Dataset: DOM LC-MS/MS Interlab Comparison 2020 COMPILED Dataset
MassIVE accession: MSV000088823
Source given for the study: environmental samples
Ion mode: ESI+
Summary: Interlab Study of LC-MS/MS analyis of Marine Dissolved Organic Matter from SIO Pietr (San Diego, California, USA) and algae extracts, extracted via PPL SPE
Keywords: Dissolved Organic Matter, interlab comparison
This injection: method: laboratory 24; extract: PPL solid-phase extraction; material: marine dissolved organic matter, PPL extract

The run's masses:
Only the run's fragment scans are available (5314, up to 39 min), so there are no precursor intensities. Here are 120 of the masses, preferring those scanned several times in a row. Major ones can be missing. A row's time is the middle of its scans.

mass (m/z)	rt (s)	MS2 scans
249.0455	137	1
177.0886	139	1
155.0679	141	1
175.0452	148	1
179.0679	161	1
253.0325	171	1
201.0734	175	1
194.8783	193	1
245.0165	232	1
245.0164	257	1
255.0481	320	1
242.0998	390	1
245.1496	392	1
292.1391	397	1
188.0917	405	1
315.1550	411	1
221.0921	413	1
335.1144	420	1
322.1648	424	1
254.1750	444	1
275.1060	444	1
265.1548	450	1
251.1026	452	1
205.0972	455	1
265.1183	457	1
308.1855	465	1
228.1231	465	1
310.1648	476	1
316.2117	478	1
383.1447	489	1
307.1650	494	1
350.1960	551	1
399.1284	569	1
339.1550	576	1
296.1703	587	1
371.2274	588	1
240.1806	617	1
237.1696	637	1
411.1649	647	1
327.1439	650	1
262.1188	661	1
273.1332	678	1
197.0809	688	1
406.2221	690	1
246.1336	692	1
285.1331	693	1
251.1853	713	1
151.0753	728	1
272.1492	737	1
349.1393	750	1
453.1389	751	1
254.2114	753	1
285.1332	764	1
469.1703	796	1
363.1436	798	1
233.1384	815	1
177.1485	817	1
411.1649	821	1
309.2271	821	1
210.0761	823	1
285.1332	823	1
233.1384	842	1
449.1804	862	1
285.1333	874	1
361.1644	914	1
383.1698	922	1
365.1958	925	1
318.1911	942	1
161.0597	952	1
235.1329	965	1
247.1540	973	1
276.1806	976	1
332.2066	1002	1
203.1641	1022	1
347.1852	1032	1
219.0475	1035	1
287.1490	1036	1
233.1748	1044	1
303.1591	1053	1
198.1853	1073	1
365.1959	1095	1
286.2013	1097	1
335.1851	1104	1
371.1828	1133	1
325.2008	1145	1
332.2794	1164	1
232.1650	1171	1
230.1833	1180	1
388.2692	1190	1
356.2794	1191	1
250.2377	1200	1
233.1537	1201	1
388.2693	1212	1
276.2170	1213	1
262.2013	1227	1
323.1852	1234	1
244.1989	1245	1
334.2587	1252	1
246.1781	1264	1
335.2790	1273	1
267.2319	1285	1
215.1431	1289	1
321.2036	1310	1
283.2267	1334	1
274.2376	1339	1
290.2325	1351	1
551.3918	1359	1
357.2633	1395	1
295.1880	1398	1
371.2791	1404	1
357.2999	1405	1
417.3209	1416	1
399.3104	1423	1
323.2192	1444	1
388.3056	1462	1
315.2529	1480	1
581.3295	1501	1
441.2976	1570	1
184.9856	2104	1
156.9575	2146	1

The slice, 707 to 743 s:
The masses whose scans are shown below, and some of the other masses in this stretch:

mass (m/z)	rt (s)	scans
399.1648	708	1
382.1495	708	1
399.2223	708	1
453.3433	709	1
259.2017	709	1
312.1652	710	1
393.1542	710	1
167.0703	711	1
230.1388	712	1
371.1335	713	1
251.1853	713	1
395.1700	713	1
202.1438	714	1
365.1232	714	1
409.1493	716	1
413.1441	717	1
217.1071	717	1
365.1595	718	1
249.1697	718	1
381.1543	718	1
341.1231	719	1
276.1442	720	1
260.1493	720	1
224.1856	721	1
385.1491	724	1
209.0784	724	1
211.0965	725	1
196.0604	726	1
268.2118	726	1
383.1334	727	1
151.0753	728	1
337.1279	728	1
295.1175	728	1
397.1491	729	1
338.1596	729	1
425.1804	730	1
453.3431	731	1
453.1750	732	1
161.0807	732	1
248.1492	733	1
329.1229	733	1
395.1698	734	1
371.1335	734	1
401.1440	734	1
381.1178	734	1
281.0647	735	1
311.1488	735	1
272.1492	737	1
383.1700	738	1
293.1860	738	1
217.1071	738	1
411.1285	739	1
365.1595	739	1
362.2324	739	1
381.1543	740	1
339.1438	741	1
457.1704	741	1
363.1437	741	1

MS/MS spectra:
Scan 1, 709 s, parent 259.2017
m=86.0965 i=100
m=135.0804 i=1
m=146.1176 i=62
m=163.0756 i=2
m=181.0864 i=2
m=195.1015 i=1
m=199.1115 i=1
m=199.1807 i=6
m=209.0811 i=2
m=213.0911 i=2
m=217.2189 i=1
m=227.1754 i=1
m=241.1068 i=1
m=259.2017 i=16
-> [M+H]+ of C13H26N2O3; a weak lead is Leu-leu-ome, COC(=O)C(CC(C)C)NC(=O)C(N)CC(C)C or something close to it. Likely class: Carboxylic acids and derivatives.
Peaks:
- m/z 86.0965 C5H12N+
- m/z 146.1176 C7H16NO2+
- m/z 199.1807 C11H23N2O+ (loss of C2H4O2)
- m/z 259.2017 C13H27N2O3+ (precursor)

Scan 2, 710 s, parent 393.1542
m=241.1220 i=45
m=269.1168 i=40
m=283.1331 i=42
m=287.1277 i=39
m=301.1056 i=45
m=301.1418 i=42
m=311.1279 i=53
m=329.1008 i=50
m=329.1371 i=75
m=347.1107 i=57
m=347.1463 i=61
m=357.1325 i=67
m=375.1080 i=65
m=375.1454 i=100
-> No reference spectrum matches. No formula scored well. Losses from the precursor: 2 H2O to 357.1325.

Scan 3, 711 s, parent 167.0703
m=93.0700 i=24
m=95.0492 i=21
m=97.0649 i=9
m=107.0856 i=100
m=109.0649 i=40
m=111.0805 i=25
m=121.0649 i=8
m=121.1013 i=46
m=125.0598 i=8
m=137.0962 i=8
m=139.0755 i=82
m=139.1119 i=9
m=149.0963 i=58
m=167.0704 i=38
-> C9H11O3+; most likely C9H10O3 as [M+H]+. No structure assigned.
Peaks:
- m/z 93.0700 C7H9+ (loss of C2H2O3)
- m/z 95.0492 C6H7O+ (loss of C3H4O2)
- m/z 97.0649 C6H9O+ (loss of C3H2O2)
- m/z 109.0649 C7H9O+ (loss of C2H2O2)
- m/z 111.0805 C7H11O+ (loss of C2O2)
- m/z 121.0649 C8H9O+ (loss of CH2O2)
- m/z 125.0598 C7H9O2+ (loss of C2H2O)
- m/z 139.0755 C8H11O2+ (loss of CO)
- m/z 167.0704 C9H11O3+ (precursor)

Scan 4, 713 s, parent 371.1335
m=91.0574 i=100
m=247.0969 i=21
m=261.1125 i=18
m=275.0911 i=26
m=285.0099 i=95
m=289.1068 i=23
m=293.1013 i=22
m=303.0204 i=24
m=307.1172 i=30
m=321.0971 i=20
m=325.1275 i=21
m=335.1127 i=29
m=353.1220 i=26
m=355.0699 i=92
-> C17H23O9+; most likely C17H22O9 as [M+H]+. No structure assigned.
Peaks:
- m/z 247.0969 C14H15O4+
- m/z 261.1125 C15H17O4+
- m/z 275.0911 C15H15O5+
- m/z 289.1068 C16H17O5+
- m/z 293.1013 C15H17O6+ (loss of C2H6O3)
- m/z 307.1172 C16H19O6+ (loss of CH2O2 + H2O)
- m/z 321.0971 C16H17O7+
- m/z 325.1275 C16H21O7+ (loss of CH2O2)
- m/z 335.1127 C17H19O7+ (loss of 2 H2O)
Ranked candidates for C17H22O9 [M+H]+:
- CC(=O)OC1CC(C)C23CC(OC(=O)C2O)C2(O)C(=O)OCC2(C)C13O, p=0.14
- something else, p=0.86

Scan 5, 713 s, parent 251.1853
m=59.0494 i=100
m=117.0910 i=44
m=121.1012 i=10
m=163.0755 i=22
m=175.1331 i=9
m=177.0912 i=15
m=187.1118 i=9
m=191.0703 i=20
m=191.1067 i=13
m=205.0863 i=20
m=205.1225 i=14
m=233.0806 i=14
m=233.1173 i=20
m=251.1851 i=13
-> Tentatively Tetrapropylene glycol, CC(O)COC(C)COC(C)COC(C)CO (C12H26O5, [M+H]+). Likely class: Organooxygen compounds.
Peaks:
- m/z 59.0494 C3H7O+
- m/z 117.0910 C6H13O2+
- m/z 121.1012 C9H13+
- m/z 175.1331 C9H19O3+ (loss of C3H8O2)
- m/z 251.1851 C12H27O5+ (precursor)
Ranked candidates for C12H26O5 [M+H]+:
- Tetrapropylene glycol, CC(O)COC(C)COC(C)COC(C)CO, p=0.69
- something else, p=0.31

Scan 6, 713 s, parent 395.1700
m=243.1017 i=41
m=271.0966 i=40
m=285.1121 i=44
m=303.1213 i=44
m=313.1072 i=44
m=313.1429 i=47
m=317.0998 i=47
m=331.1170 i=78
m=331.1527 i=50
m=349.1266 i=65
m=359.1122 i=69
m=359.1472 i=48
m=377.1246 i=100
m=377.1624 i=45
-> C20H27O8+; most likely C20H26O8 as [M+H]+. No structure assigned.
Peaks:
- m/z 243.1017 C15H15O3+
- m/z 285.1121 C17H17O4+
- m/z 313.1072 C18H17O5+
- m/z 313.1429 C19H21O4+
- m/z 331.1170 C18H19O6+

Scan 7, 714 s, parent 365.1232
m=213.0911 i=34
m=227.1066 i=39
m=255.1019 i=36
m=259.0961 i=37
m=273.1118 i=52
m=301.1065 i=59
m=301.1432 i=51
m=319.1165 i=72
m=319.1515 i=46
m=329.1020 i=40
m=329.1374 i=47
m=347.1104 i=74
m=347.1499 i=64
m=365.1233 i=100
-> Composition C18H21O8+; not identified further.
Peaks:
- m/z 213.0911 C14H13O2+
- m/z 227.1066 C15H15O2+
- m/z 255.1019 C16H15O3+
- m/z 259.0961 C15H15O4+
- m/z 273.1118 C16H17O4+ (loss of C2H4O4)
- m/z 301.1065 C17H17O5+ (loss of CH2O2 + H2O)
- m/z 329.1020 C18H17O6+ (loss of 2 H2O)
- m/z 365.1233 C18H21O8+ (precursor)

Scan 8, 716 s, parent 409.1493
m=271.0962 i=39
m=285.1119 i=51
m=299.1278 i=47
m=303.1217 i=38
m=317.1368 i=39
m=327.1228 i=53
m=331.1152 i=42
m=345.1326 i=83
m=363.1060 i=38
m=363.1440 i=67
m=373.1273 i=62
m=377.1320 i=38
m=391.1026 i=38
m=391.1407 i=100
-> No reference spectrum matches. No formula scored well. Losses from the precursor: 2 H2O to 373.1273, CH2O2 to 363.1440, CH2O2 + H2O to 345.1326.

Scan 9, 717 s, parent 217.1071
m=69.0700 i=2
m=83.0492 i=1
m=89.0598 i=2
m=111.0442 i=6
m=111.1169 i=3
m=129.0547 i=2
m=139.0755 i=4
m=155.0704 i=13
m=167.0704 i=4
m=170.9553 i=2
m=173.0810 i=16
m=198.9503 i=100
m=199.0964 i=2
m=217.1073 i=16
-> Tentative composition C10H17O5+. Some main peaks are unassigned, so the spectrum may be mixed.

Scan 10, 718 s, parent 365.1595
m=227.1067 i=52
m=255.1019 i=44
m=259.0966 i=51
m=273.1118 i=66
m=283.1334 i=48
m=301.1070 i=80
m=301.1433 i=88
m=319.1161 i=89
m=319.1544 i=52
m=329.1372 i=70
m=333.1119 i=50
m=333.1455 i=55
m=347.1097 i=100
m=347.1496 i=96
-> C19H25O7+; most likely C19H24O7 as [M+H]+. No structure assigned.
Peaks:
- m/z 227.1067 C15H15O2+
- m/z 255.1019 C16H15O3+
- m/z 259.0966 C15H15O4+
- m/z 273.1118 C16H17O4+ (loss of C3H8O3)
- m/z 283.1334 C18H19O3+
- m/z 301.1070 C17H17O5+
- m/z 301.1433 C18H21O4+ (loss of CH2O2 + H2O)
- m/z 319.1544 C18H23O5+ (loss of CH2O2)
- m/z 347.1496 C19H23O6+ (loss of H2O)

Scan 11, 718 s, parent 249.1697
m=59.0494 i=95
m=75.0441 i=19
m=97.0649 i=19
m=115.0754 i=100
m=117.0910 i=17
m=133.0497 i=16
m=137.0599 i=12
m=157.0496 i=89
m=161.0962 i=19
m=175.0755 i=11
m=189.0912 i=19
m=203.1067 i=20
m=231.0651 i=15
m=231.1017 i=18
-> C12H25O5+; most likely C12H24O5 as [M+H]+. No structure assigned. Likely class: Organooxygen compounds. A better scan would help confirm this.
Peaks:
- m/z 59.0494 C3H7O+
- m/z 75.0441 C3H7O2+
- m/z 97.0649 C6H9O+
- m/z 115.0754 C6H11O2+
- m/z 117.0910 C6H13O2+
- m/z 133.0497 C5H9O4+
- m/z 161.0962 C11H13O+
Ranked candidates for C12H24O5 [M+H]+:
- 2-[2-[2-(oxiran-2-ylmethoxy)propoxy]propoxy]propan-1-ol, CC(CO)OCC(C)OCC(C)OCC1CO1, p=0.08
- CC(O)COC(C)COC(C)COCC1CO1, p=0.06
- something else, p=0.86

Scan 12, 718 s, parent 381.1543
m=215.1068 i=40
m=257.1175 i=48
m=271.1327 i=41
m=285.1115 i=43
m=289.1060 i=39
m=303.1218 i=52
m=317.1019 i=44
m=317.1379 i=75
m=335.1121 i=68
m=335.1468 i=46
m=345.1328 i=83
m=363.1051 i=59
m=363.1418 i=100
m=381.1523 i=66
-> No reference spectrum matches. No formula scored well. Losses from the precursor: 2 H2O to 345.1328, C2H6O to 335.1121, CH2O2 + H2O to 317.1379.

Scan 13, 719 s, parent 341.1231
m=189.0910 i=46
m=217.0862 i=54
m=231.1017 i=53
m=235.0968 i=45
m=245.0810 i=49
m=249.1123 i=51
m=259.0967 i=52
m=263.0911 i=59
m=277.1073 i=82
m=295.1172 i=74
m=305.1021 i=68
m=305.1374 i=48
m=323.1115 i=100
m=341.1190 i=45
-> C16H21O8+; most likely C16H20O8 as [M+H]+. No structure assigned.
Peaks:
- m/z 189.0910 C12H13O2+
- m/z 217.0862 C13H13O3+
- m/z 231.1017 C14H15O3+
- m/z 235.0968 C13H15O4+
- m/z 245.0810 C14H13O4+
- m/z 249.1123 C14H17O4+ (loss of C2H4O4)
- m/z 259.0967 C15H15O4+
- m/z 263.0911 C14H15O5+ (loss of C2H6O3)
- m/z 277.1073 C15H17O5+ (loss of CH2O2 + H2O)
- m/z 295.1172 C15H19O6+ (loss of CH2O2)
- m/z 305.1021 C16H17O6+ (loss of 2 H2O)

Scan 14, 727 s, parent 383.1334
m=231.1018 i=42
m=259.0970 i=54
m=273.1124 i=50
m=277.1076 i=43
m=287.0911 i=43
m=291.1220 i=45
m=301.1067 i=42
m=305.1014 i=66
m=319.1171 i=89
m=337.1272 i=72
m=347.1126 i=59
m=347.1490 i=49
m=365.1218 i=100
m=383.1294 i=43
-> C18H23O9+; most likely C18H22O9 as [M+H]+. No structure assigned.
Peaks:
- m/z 231.1018 C14H15O3+
- m/z 259.0970 C15H15O4+
- m/z 273.1124 C16H17O4+
- m/z 277.1076 C15H17O5+
- m/z 287.0911 C16H15O5+
- m/z 291.1220 C16H19O5+ (loss of C2H4O4)
- m/z 301.1067 C17H17O5+
- m/z 305.1014 C16H17O6+ (loss of C2H6O3)
- m/z 319.1171 C17H19O6+ (loss of CH2O2 + H2O)
- m/z 347.1126 C18H19O7+ (loss of 2 H2O)
- m/z 383.1294 C18H23O9+ (precursor)

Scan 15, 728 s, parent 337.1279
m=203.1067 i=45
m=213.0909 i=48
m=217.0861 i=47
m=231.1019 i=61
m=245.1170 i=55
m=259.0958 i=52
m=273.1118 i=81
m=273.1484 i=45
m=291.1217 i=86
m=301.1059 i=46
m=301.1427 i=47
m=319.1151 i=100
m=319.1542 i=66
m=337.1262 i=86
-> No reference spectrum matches. No formula scored well. Losses from the precursor: 2 H2O to 301.1059, CH2O2 to 291.1217, CH2O2 + H2O to 273.1118.

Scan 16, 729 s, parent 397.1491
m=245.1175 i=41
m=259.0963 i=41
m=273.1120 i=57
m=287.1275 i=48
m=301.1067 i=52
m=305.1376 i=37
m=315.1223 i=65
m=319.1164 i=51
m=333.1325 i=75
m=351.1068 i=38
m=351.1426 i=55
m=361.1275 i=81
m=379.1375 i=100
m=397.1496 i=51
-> C19H25O9+; most likely C19H24O9 as [M+H]+. No structure assigned.
Peaks:
- m/z 245.1175 C15H17O3+
- m/z 259.0963 C15H15O4+
- m/z 273.1120 C16H17O4+
- m/z 287.1275 C17H19O4+
- m/z 301.1067 C17H17O5+
- m/z 305.1376 C17H21O5+ (loss of C2H4O4)
- m/z 315.1223 C18H19O5+
- m/z 333.1325 C18H21O6+ (loss of CH2O2 + H2O)
- m/z 351.1068 C17H19O8+ (loss of C2H6O)
- m/z 361.1275 C19H21O7+ (loss of 2 H2O)
- m/z 397.1496 C19H25O9+ (precursor)

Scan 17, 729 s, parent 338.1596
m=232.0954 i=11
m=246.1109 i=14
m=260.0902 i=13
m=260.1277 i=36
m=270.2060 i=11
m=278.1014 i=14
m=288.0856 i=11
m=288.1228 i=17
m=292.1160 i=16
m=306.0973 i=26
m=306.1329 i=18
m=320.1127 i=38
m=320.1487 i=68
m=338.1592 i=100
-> Tentative composition C17H24NO6+.
Peaks:
- m/z 260.1277 C15H18NO3+ (loss of C2H6O3)
- m/z 288.1228 C16H18NO4+
- m/z 306.1329 C16H20NO5+ (loss of CH4O)
- m/z 320.1487 C17H22NO5+ (loss of H2O)
- m/z 338.1592 C17H24NO6+ (precursor)

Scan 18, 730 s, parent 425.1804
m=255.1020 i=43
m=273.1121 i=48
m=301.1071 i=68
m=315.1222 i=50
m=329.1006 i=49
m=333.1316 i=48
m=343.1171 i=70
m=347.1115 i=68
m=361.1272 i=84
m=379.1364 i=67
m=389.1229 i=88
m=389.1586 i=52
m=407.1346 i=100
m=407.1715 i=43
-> C21H29O9+; most likely C21H28O9 as [M+H]+. No structure assigned.

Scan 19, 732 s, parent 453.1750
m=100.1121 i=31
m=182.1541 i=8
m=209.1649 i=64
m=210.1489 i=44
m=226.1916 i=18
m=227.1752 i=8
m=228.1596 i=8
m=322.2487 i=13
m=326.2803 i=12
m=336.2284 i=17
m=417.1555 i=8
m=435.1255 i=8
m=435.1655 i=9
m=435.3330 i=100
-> Tentative composition C22H29O10+. A better scan would help confirm this.

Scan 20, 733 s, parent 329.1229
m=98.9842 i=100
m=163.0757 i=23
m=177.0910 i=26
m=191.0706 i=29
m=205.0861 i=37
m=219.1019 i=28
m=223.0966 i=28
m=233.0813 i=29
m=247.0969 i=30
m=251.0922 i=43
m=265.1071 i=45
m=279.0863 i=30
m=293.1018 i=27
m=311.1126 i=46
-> C15H21O8+; most likely C15H20O8 as [M+H]+. No structure assigned.
Peaks:
- m/z 163.0757 C10H11O2+
- m/z 177.0910 C11H13O2+
- m/z 191.0706 C11H11O3+
- m/z 205.0861 C12H13O3+
- m/z 219.1019 C13H15O3+
- m/z 223.0966 C12H15O4+
- m/z 233.0813 C13H13O4+
- m/z 247.0969 C14H15O4+
- m/z 251.0922 C13H15O5+ (loss of C2H6O3)
- m/z 265.1071 C14H17O5+ (loss of CH2O2 + H2O)
- m/z 279.0863 C14H15O6+
- m/z 293.1018 C15H17O6+ (loss of 2 H2O)
- m/z 311.1126 C15H19O7+ (loss of H2O)
Ranked candidates for C15H20O8 [M+H]+:
- Anisatin, CC1CC(O)C2(O)C13CC(OC(=O)C3O)C(C)(O)C21COC1=O, p=0.09
- CC1CC(O)C2(O)C13CC(OC(=O)C3O)C1(O)C(=O)OCC12C, p=0.04
- something else, p=0.87

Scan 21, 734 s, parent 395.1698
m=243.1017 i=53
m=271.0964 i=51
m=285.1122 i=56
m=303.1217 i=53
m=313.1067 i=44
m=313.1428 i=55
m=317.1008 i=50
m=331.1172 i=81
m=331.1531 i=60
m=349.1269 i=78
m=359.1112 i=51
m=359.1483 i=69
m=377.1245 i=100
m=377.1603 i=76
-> C20H27O8+; most likely C20H26O8 as [M+H]+. No structure assigned.
Peaks:
- m/z 243.1017 C15H15O3+
- m/z 285.1122 C17H17O4+
- m/z 313.1067 C18H17O5+
- m/z 313.1428 C19H21O4+
- m/z 331.1172 C18H19O6+
- m/z 359.1483 C20H23O6+ (loss of 2 H2O)
- m/z 377.1603 C20H25O7+ (loss of H2O)

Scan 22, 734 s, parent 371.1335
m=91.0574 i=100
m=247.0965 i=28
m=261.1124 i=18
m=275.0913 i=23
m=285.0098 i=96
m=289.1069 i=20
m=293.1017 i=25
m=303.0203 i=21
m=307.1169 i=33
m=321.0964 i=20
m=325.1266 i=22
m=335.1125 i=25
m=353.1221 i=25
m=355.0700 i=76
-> C17H23O9+; most likely C17H22O9 as [M+H]+. No structure assigned.
Peaks:
- m/z 247.0965 C14H15O4+
- m/z 261.1124 C15H17O4+
- m/z 275.0913 C15H15O5+
- m/z 289.1069 C16H17O5+
- m/z 293.1017 C15H17O6+ (loss of C2H6O3)
- m/z 307.1169 C16H19O6+ (loss of CH2O2 + H2O)
- m/z 321.0964 C16H17O7+
- m/z 335.1125 C17H19O7+ (loss of 2 H2O)
Ranked candidates for C17H22O9 [M+H]+:
- CC(=O)OC1CC(C)C23CC(OC(=O)C2O)C2(O)C(=O)OCC2(C)C13O, p=0.14
- something else, p=0.86

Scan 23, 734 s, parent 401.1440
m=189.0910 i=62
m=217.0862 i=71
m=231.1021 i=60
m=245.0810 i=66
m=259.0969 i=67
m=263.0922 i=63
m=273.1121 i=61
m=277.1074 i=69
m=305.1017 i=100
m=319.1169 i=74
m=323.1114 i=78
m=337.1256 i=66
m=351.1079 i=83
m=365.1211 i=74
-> C18H25O10+; most likely C18H24O10 as [M+H]+. No structure assigned.
Peaks:
- m/z 189.0910 C12H13O2+
- m/z 217.0862 C13H13O3+
- m/z 231.1021 C14H15O3+
- m/z 259.0969 C15H15O4+
- m/z 263.0922 C14H15O5+
- m/z 273.1121 C16H17O4+
- m/z 277.1074 C15H17O5+
- m/z 305.1017 C16H17O6+
- m/z 319.1169 C17H19O6+
- m/z 351.1079 C17H19O8+

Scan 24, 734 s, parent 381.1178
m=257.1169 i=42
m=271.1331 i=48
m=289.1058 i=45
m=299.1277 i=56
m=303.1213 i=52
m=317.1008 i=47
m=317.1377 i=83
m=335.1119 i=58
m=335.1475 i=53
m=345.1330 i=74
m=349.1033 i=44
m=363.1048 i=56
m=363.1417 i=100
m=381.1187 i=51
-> Tentative composition C18H21O9+.
Peaks:
- m/z 257.1169 C16H17O3+
- m/z 335.1119 C17H19O7+ (loss of CH2O2)
- m/z 381.1187 C18H21O9+ (precursor)

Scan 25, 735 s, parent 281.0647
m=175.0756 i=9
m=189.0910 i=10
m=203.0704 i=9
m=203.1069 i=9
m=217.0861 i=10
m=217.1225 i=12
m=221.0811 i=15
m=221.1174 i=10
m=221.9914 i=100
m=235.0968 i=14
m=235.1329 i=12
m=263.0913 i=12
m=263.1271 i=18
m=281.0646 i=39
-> C13H18BrN2+; most likely C13H18BrN2 as [M]+. No structure assigned.

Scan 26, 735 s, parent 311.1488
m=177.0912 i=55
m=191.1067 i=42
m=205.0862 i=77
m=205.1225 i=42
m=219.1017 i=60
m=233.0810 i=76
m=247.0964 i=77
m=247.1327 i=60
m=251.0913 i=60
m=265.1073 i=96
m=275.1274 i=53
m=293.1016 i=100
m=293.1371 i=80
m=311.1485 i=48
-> C16H23O6+; most likely C16H22O6 as [M+H]+. No structure assigned.
Peaks:
- m/z 177.0912 C11H13O2+
- m/z 191.1067 C12H15O2+
- m/z 205.0862 C12H13O3+
- m/z 205.1225 C13H17O2+
- m/z 219.1017 C13H15O3+ (loss of C3H8O3)
- m/z 233.0810 C13H13O4+
- m/z 247.0964 C14H15O4+
- m/z 247.1327 C15H19O3+ (loss of CH2O2 + H2O)
- m/z 251.0913 C13H15O5+ (loss of C3H8O)
- m/z 265.1073 C14H17O5+ (loss of C2H6O)
- m/z 275.1274 C16H19O4+ (loss of 2 H2O)
- m/z 311.1485 C16H23O6+ (precursor)

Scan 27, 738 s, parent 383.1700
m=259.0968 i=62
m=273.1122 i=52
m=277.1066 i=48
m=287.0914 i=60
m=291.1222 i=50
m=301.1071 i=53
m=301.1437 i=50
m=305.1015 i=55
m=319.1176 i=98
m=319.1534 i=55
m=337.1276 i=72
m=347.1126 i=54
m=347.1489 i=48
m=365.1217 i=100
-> C19H27O8+; most likely C19H26O8 as [M+H]+. No structure assigned.
Peaks:
- m/z 273.1122 C16H17O4+
- m/z 277.1066 C15H17O5+
- m/z 287.0914 C16H15O5+
- m/z 291.1222 C16H19O5+ (loss of C3H8O3)
- m/z 301.1071 C17H17O5+
- m/z 301.1437 C18H21O4+
- m/z 305.1015 C16H17O6+
- m/z 319.1176 C17H19O6+
- m/z 319.1534 C18H23O5+ (loss of CH2O2 + H2O)
- m/z 337.1276 C17H21O7+ (loss of C2H6O)
- m/z 347.1489 C19H23O6+ (loss of 2 H2O)

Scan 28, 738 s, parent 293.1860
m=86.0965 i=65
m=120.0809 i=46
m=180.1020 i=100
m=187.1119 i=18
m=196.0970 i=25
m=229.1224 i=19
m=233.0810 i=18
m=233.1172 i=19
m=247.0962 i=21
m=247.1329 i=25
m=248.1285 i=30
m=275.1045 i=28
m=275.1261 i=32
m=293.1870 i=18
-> [M+H]+ of C16H24N2O3; a weak lead is COC(=O)C(Cc1ccccc1)NC(=O)C(N)CC(C)C or something close to it.
Peaks:
- m/z 86.0965 C5H12N+
- m/z 120.0809 C8H10N+
- m/z 180.1020 C10H14NO2+
- m/z 187.1119 C13H15O+
- m/z 196.0970 C10H14NO3+ (loss of C6H11N)
- m/z 229.1224 C15H17O2+
- m/z 233.1172 C14H17O3+ (loss of C2H8N2)
- m/z 247.1329 C15H19O3+ (loss of CH6N2)
- m/z 248.1285 C14H18NO3+ (loss of C2H7N)
- m/z 293.1870 C16H25N2O3+ (precursor)
Ranked candidates for C16H24N2O3 [M+H]+:
- COC(=O)C(Cc1ccccc1)NC(=O)C(N)CC(C)C, p=0.23
- something else, p=0.77

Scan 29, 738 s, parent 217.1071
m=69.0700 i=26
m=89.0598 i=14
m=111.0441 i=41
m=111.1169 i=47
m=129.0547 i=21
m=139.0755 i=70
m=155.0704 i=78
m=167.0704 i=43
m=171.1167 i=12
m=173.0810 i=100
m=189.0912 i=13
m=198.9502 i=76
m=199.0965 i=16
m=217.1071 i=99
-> Tentative composition C10H17O5+.
Peaks:
- m/z 69.0700 C5H9+
- m/z 89.0598 C4H9O2+
- m/z 111.0441 C6H7O2+
- m/z 111.1169 C8H15+
- m/z 129.0547 C6H9O3+ (loss of C4H8O2)
- m/z 139.0755 C8H11O2+ (loss of C2H6O3)
- m/z 155.0704 C8H11O3+ (loss of C2H6O2)
- m/z 167.0704 C9H11O3+
- m/z 173.0810 C8H13O4+ (loss of C2H4O)
- m/z 199.0965 C10H15O4+ (loss of H2O)
- m/z 217.1071 C10H17O5+ (precursor)

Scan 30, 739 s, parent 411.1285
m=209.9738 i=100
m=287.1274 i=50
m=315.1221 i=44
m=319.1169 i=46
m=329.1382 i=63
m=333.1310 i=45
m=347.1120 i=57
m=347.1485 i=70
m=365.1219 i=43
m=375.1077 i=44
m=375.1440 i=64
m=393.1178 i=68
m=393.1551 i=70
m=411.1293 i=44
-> C19H23O10+; most likely C19H22O10 as [M+H]+. No structure assigned.
Peaks:
- m/z 287.1274 C17H19O4+
- m/z 315.1221 C18H19O5+ (loss of CH4O5)
- m/z 319.1169 C17H19O6+ (loss of C2H4O4)
- m/z 347.1120 C18H19O7+ (loss of CH2O2 + H2O)
- m/z 375.1077 C19H19O8+ (loss of 2 H2O)
- m/z 393.1178 C19H21O9+ (loss of H2O)
- m/z 411.1293 C19H23O10+ (precursor)

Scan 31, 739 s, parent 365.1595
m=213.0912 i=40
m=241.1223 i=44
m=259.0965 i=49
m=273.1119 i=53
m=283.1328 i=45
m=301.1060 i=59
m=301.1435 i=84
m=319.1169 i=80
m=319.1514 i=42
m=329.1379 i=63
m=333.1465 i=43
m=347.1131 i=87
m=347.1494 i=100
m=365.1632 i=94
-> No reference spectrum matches. No formula scored well. Losses from the precursor: H2O to 347.1494, 2 H2O to 329.1379, C2H6O to 319.1169, CH2O2 + H2O to 301.1435.

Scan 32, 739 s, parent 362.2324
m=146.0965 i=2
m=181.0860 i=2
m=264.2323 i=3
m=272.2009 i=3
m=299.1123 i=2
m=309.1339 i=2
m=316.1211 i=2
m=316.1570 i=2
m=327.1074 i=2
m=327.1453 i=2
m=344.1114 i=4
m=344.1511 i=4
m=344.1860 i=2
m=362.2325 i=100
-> Tentative composition C21H32NO4+.

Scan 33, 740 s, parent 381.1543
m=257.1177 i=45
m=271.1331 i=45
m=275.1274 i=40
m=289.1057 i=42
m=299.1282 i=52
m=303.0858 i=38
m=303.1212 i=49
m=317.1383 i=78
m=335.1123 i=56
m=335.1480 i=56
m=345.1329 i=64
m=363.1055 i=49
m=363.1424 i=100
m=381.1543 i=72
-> C19H25O8+; most likely C19H24O8 as [M+H]+. No structure assigned. A better scan would help confirm this.
Peaks:
- m/z 257.1177 C16H17O3+
- m/z 271.1331 C17H19O3+
- m/z 275.1274 C16H19O4+
- m/z 299.1282 C18H19O4+
- m/z 303.0858 C16H15O6+
- m/z 317.1383 C18H21O5+ (loss of CH2O2 + H2O)
- m/z 335.1123 C17H19O7+ (loss of C2H6O)
- m/z 345.1329 C19H21O6+ (loss of 2 H2O)
- m/z 381.1543 C19H25O8+ (precursor)

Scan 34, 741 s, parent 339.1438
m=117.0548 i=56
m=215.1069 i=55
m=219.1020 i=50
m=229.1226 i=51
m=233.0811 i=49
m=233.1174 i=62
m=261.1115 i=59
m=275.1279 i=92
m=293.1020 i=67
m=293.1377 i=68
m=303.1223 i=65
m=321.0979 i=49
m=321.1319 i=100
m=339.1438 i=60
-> C17H23O7+; most likely C17H22O7 as [M+H]+. No structure assigned.
Peaks:
- m/z 117.0548 C5H9O3+
- m/z 215.1069 C14H15O2+
- m/z 219.1020 C13H15O3+
- m/z 229.1226 C15H17O2+
- m/z 233.0811 C13H13O4+
- m/z 233.1174 C14H17O3+
- m/z 261.1115 C15H17O4+ (loss of C2H6O3)
- m/z 275.1279 C16H19O4+ (loss of CH2O2 + H2O)
- m/z 293.1020 C15H17O6+ (loss of C2H6O)
- m/z 293.1377 C16H21O5+ (loss of CH2O2)
- m/z 303.1223 C17H19O5+ (loss of 2 H2O)
- m/z 339.1438 C17H23O7+ (precursor)

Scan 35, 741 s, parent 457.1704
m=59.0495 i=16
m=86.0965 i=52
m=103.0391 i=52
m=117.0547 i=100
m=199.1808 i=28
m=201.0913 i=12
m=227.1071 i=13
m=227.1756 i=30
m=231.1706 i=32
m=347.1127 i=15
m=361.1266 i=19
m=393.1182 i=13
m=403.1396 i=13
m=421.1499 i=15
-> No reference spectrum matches. No formula scored well. Losses from the precursor: 2 H2O to 421.1499, 3 H2O to 403.1396. By mass alone: 117.0547 C5H9O3+, 103.0391 C4H7O3+, 86.0965 C5H12N+, 59.0495 C3H7O+.

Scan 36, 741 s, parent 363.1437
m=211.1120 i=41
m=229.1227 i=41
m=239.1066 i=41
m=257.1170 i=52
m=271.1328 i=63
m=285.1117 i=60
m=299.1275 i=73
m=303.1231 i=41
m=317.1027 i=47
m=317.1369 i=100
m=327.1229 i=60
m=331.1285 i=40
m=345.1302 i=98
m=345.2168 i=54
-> C19H23O7+; most likely C19H22O7 as [M+H]+. No structure assigned.
Peaks:
- m/z 211.1120 C15H15O+
- m/z 229.1227 C15H17O2+
- m/z 239.1066 C16H15O2+
- m/z 257.1170 C16H17O3+
- m/z 271.1328 C17H19O3+ (loss of C2H4O4)
- m/z 285.1117 C17H17O4+ (loss of C2H6O3)
- m/z 299.1275 C18H19O4+ (loss of CH2O2 + H2O)
- m/z 303.1231 C17H19O5+ (loss of C2H4O2)
- m/z 317.1027 C17H17O6+ (loss of C2H6O)
- m/z 327.1229 C19H19O5+ (loss of 2 H2O)

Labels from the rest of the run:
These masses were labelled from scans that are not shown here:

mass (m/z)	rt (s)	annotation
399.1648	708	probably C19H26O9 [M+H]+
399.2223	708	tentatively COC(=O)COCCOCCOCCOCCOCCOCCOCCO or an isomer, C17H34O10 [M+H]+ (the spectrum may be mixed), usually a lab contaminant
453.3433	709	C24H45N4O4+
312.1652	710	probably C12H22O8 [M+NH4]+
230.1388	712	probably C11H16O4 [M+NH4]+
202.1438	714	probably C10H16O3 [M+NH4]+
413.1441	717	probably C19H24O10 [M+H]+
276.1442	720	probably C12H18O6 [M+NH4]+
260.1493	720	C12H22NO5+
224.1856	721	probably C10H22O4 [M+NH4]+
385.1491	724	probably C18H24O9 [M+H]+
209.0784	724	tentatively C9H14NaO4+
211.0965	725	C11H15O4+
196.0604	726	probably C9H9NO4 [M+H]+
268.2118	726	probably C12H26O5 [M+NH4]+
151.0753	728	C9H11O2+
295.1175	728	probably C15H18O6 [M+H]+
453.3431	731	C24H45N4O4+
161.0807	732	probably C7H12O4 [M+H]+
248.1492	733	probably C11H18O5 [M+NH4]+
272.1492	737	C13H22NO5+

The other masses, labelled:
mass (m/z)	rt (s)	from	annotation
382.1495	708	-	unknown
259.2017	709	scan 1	tentatively Leu-leu-ome or an isomer, C13H26N2O3 [M+H]+
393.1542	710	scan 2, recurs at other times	unknown (perhaps background, or a peak's tail)
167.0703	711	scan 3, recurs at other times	probably C9H10O3 [M+H]+ (perhaps background, or a peak's tail)
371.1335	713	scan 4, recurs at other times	probably C17H22O9 [M+H]+ (perhaps background, or a peak's tail)
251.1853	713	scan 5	tentatively Tetrapropylene glycol, C12H26O5 [M+H]+, usually a lab contaminant
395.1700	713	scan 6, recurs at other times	probably C20H26O8 [M+H]+ (perhaps background, or a peak's tail)
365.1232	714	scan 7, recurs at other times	C18H21O8+ (perhaps background, or a peak's tail)
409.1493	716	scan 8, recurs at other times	unknown (perhaps background, or a peak's tail)
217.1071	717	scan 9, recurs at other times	tentatively C10H17O5+ (the spectrum may be mixed) (perhaps background, or a peak's tail)
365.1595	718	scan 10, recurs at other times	probably C19H24O7 [M+H]+ (perhaps background, or a peak's tail)
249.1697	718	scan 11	probably C12H24O5 [M+H]+
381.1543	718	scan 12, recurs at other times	unknown (perhaps background, or a peak's tail)
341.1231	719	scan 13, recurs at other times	probably C16H20O8 [M+H]+ (perhaps background, or a peak's tail)
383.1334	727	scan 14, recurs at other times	probably C18H22O9 [M+H]+ (perhaps background, or a peak's tail)
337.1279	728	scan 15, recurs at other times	unknown (perhaps background, or a peak's tail)
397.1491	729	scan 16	probably C19H24O9 [M+H]+
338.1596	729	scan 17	tentatively C17H24NO6+
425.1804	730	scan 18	probably C21H28O9 [M+H]+
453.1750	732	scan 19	tentatively C22H29O10+
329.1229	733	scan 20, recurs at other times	probably C15H20O8 [M+H]+ (perhaps background, or a peak's tail)
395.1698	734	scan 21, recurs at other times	probably C20H26O8 [M+H]+ (perhaps background, or a peak's tail)
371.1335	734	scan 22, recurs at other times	probably C17H22O9 [M+H]+ (perhaps background, or a peak's tail)
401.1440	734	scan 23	probably C18H24O10 [M+H]+
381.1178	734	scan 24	tentatively C18H21O9+
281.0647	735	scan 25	probably C13H18BrN2 [M]+
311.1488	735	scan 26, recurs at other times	probably C16H22O6 [M+H]+ (perhaps background, or a peak's tail)
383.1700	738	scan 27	probably C19H26O8 [M+H]+
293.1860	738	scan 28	tentatively COC(=O)C(Cc1ccccc1)NC(=O)C(N)CC(C)C or an isomer, C16H24N2O3 [M+H]+
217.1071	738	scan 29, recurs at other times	tentatively C10H17O5+ (perhaps background, or a peak's tail)
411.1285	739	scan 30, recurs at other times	probably C19H22O10 [M+H]+ (perhaps background, or a peak's tail)
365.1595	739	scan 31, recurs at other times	unknown (perhaps background, or a peak's tail)
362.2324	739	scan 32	tentatively C21H32NO4+
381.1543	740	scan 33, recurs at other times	probably C19H24O8 [M+H]+ (perhaps background, or a peak's tail)
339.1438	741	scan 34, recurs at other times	probably C17H22O7 [M+H]+ (perhaps background, or a peak's tail)
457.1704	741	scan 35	unknown
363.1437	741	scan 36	probably C19H22O7 [M+H]+